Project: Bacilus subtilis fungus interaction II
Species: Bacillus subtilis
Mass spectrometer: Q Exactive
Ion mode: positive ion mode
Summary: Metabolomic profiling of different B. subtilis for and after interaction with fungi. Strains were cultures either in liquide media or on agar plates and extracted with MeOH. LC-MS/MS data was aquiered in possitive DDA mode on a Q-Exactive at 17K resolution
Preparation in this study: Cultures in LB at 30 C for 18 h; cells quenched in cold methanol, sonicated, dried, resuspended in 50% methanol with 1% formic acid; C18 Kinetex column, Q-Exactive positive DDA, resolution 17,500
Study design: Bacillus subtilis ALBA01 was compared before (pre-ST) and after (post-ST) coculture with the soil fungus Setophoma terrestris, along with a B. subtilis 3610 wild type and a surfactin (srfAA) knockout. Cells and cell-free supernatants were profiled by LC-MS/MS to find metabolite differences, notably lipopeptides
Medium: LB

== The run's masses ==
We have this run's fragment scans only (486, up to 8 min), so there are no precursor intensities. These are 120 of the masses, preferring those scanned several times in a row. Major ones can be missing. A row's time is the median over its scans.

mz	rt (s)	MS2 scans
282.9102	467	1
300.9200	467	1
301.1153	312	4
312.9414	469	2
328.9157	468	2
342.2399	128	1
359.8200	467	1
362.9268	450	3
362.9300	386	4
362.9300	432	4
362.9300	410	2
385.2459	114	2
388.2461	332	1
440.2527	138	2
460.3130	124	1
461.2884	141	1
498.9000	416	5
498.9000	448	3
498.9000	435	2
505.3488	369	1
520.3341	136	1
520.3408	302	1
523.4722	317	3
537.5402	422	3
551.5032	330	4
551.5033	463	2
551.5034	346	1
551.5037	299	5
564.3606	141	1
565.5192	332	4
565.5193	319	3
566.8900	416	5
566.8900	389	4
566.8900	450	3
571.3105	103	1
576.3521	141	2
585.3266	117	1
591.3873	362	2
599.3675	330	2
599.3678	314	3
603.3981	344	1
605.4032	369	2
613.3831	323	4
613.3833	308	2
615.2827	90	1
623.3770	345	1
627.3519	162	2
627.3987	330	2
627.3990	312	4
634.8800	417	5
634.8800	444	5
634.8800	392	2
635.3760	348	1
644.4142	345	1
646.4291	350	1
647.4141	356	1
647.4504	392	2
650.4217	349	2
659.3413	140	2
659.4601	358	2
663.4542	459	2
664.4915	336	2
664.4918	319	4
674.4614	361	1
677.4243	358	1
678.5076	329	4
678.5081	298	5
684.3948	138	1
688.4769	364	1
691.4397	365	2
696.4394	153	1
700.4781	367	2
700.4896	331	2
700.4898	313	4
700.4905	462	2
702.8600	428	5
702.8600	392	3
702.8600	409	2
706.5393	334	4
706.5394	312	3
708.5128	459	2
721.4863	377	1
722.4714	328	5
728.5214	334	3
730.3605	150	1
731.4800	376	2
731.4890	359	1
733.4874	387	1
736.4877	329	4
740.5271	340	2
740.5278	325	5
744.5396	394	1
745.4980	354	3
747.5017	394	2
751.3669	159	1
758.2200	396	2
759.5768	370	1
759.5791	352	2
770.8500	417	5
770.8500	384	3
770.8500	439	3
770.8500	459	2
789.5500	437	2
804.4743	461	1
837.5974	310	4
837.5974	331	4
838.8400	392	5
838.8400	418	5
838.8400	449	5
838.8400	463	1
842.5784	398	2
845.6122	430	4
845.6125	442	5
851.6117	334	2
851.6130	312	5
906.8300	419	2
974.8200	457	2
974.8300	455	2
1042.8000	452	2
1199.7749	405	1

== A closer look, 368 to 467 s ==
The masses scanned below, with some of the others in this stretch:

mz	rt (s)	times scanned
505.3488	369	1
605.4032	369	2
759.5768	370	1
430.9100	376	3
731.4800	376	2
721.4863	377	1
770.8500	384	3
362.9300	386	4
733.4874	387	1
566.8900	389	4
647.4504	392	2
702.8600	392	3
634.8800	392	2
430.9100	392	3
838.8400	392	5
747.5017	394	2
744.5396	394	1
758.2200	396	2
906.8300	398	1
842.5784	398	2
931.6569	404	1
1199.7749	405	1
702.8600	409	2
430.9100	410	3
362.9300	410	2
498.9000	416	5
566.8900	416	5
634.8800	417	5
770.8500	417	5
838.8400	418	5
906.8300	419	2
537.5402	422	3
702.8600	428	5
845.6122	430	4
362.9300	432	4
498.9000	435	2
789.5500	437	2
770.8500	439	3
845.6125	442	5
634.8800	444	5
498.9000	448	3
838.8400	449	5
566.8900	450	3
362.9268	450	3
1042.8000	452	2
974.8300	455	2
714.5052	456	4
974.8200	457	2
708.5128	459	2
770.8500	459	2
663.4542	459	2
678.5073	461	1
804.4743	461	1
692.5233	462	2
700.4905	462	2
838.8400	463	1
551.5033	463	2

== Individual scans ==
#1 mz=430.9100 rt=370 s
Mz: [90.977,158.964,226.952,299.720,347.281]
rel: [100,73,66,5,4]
Reads as salt cluster ion.

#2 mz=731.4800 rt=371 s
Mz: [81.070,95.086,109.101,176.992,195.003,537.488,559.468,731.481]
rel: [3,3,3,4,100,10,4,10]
Likely formula C37H73O10P ([M+Na]+, ion C37H73NaO10P+).
Peak assignments: 195.003 C3H9NaO6P+; 731.481 C37H73NaO10P+ (precursor)

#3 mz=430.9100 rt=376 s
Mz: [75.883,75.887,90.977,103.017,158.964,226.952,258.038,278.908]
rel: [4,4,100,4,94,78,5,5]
Reads as salt cluster ion.

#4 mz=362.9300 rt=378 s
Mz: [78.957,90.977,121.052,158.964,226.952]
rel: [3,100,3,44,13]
Reads as salt cluster ion.

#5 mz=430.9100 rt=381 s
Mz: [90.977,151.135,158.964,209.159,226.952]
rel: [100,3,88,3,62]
Reads as salt cluster ion.

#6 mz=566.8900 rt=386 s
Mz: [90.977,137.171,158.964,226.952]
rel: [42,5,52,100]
Reads as salt cluster ion.

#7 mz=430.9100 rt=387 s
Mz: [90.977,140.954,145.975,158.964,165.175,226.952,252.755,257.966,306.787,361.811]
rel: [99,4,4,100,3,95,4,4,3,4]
Reads as salt cluster ion.

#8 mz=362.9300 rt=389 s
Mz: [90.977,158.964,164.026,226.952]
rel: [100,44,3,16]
Reads as salt cluster ion.

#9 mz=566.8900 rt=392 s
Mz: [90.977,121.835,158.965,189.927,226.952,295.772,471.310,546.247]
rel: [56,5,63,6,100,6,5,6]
Reads as salt cluster ion.

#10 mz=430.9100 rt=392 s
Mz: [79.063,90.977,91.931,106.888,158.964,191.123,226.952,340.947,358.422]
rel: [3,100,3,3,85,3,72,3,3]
Reads as salt cluster ion.

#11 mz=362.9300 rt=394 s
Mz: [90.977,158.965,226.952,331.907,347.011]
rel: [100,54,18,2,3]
Reads as salt cluster ion.

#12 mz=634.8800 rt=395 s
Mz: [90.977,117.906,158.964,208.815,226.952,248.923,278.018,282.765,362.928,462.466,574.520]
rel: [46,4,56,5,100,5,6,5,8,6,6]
Reads as salt cluster ion.

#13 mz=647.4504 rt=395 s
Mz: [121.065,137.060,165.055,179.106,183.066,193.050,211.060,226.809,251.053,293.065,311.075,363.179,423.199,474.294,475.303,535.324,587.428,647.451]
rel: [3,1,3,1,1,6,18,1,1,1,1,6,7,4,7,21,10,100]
Likely formula C36H64O8 ([M+Na]+, ion C36H64NaO8+).
Peak assignments: 121.065 C8H9O+; 137.060 C8H9O2+; 165.055 C9H9O3+; 183.066 C9H11O4+; 193.050 C10H9O4+; 211.060 C10H11O5+; 251.053 C10H12NaO6+; 311.075 C12H16NaO8+; 363.179 C18H28NaO6+; 423.199 C20H32NaO8+; 474.294 C26H43NaO6+•; 475.303 C26H44NaO6+ loss of C10H20O2; 535.324 C28H48NaO8+ loss of C8H16; 587.428 C34H60NaO6+ loss of C2H4O2; 647.451 C36H64NaO8+ (precursor)

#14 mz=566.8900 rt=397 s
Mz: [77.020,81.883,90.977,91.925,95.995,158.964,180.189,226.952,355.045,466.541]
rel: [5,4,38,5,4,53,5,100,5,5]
Reads as salt cluster ion.

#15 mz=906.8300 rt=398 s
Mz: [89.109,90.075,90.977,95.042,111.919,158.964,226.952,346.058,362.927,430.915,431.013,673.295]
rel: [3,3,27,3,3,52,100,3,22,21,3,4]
Reads as salt cluster ion. This scan alone may not settle the call.

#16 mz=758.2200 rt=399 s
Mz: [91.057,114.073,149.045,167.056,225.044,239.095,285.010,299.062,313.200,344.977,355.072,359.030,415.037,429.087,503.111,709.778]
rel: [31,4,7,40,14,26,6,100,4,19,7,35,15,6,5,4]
Reads as siloxane background ion.

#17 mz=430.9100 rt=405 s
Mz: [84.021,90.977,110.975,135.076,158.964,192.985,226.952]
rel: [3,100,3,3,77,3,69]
Reads as salt cluster ion.

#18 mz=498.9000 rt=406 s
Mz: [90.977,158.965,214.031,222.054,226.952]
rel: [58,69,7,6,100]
Reads as salt cluster ion.

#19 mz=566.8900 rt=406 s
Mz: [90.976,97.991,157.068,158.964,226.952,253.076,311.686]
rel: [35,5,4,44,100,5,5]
Reads as salt cluster ion.

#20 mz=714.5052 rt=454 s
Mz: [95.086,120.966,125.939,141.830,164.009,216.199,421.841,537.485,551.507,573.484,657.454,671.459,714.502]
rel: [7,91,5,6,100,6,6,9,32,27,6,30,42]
Likely formula C37H74NO8P ([M+Na]+, ion C37H74NNaO8P+).
Peak assignments: 95.086 C7H11+; 164.009 C2H8NNaO4P+; 537.485 C32H66NaO4+ loss of C5H8NO4P; 551.507 C35H67O4+ loss of C2H7NNaO4P; 573.484 C35H66NaO4+ loss of C2H8NO4P; 714.502 C37H74NNaO8P+ (precursor)

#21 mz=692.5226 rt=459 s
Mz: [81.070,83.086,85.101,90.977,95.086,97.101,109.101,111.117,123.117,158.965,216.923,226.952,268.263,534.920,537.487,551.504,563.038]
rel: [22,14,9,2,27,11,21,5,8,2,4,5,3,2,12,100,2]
Level 3: PE 32:0 | C37H74NO8P | [M+H]+.
Peak assignments: 81.070 C6H9+; 83.086 C6H11+; 85.101 C6H13+; 95.086 C7H11+; 97.101 C7H13+; 109.101 C8H13+; 111.117 C8H15+; 123.117 C9H15+; 537.487 C34H65O4+ loss of C3H10NO4P; 551.504 C35H67O4+ loss of C2H8NO4P

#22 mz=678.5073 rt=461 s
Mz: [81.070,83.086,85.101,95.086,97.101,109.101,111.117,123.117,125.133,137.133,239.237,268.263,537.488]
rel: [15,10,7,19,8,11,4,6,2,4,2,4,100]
[M+H]+ of PE 31:0, C36H72NO8P (rule-based lipid annotation). Sum composition; the individual chains are not resolved.
Peak assignments: 81.070 C6H9+; 83.086 C6H11+; 85.101 C6H13+; 95.086 C7H11+; 97.101 C7H13+; 109.101 C8H13+; 111.117 C8H15+; 123.117 C9H15+; 537.488 C34H65O4+ loss of C2H8NO4P

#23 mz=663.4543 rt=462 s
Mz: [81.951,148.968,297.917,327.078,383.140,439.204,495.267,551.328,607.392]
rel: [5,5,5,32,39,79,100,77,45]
Neutral formula C42H63O4P ([M+H]+); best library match Tris(2,4-di-tert-butylphenyl)phosphate, SMILES CC(C)(C)c1ccc(OP(=O)(Oc2ccc(C(C)(C)C)cc2C(C)(C)C)Oc2ccc(C(C)(C)C)cc2C(C)(C)C)c(C(C)(C)C)c1. A positional isomer or stereoisomer could give the same spectrum.
Peak assignments: 383.140 C22H24O4P+; 439.204 C26H32O4P+; 495.267 C30H40O4P+ loss of C12H24; 551.328 C34H48O4P+ loss of C8H16; 607.392 C38H56O4P+ loss of C4H8

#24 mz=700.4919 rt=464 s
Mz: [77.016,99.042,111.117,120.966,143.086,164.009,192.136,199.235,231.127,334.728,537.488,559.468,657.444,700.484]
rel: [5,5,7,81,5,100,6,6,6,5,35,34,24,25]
Comes out with scan 22, and together they fit one molecule, C36H72NO8P, as [M+H]+ there and [M+Na]+ here. That would make the ion C36H72NNaO8P+.
Peak assignments: 99.042 C3H8NaO2+; 111.117 C8H15+; 143.086 C11H11+; 164.009 C2H8NNaO4P+; 192.136 C10H19NNaO+; 559.468 C34H64NaO4+ loss of C2H8NO4P; 657.444 C34H67NaO8P+ loss of C2H5N; 700.484 C36H72NNaO8P+ (precursor)

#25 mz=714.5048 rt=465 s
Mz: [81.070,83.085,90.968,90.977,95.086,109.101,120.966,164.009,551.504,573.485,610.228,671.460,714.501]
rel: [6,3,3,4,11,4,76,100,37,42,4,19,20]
Likely formula C37H74NO8P ([M+Na]+, ion C37H74NNaO8P+).
Peak assignments: 81.070 C6H9+; 95.086 C7H11+; 109.101 C8H13+; 164.009 C2H8NNaO4P+; 573.485 C35H66NaO4+ loss of C2H8NO4P; 671.460 C35H69NaO8P+ loss of C2H5N; 714.501 C37H74NNaO8P+ (precursor)

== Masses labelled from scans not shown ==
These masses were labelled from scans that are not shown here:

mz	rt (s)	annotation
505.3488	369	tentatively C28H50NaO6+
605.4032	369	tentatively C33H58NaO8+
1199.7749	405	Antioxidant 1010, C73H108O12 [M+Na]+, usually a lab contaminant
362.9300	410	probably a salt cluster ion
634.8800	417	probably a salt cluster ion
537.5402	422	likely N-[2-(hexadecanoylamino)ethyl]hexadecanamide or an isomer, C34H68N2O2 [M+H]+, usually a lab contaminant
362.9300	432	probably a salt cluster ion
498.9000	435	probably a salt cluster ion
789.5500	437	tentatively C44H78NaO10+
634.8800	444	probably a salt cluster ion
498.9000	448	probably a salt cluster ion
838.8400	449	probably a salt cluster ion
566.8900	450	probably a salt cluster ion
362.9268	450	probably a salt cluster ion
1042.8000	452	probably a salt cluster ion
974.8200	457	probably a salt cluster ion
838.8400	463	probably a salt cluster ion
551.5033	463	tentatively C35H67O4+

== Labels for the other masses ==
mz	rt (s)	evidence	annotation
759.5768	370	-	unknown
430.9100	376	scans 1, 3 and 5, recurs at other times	probably a salt cluster ion (perhaps background, or a peak's tail)
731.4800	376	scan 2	probably C37H73O10P [M+Na]+
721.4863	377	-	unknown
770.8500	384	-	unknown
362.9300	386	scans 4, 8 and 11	probably a salt cluster ion
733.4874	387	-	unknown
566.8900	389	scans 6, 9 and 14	probably a salt cluster ion
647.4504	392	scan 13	probably C36H64O8 [M+Na]+
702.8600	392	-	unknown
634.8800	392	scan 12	probably a salt cluster ion
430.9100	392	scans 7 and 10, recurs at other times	probably a salt cluster ion (perhaps background, or a peak's tail)
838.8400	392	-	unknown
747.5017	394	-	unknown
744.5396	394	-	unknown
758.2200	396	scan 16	probably a siloxane background ion
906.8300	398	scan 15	probably a salt cluster ion
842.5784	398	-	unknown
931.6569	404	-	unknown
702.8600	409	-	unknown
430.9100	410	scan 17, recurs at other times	probably a salt cluster ion (perhaps background, or a peak's tail)
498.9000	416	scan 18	probably a salt cluster ion
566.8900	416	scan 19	probably a salt cluster ion
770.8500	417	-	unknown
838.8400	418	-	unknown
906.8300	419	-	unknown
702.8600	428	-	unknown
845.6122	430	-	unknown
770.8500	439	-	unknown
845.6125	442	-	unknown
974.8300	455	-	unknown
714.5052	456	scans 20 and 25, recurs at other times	probably C37H74NO8P [M+Na]+ (perhaps background, or a peak's tail)
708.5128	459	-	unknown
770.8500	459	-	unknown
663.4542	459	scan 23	putatively Tris(2,4-di-tert-butylphenyl)phosphate, C42H63O4P [M+H]+, usually a lab contaminant
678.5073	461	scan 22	PE 31:0, C36H72NO8P [M+H]+
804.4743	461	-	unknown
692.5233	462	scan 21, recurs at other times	PE 32:0, C37H74NO8P [M+H]+ (perhaps background, or a peak's tail)
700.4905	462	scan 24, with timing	probably [M+Na]+ of the molecule that gives 678.5073 (PE 31:0)

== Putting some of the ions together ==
- At 461 s, 2 masses probably come from one molecule, PE 31:0 (C36H72NO8P): 678.5073 [M+H]+ and 700.4905 [M+Na]+.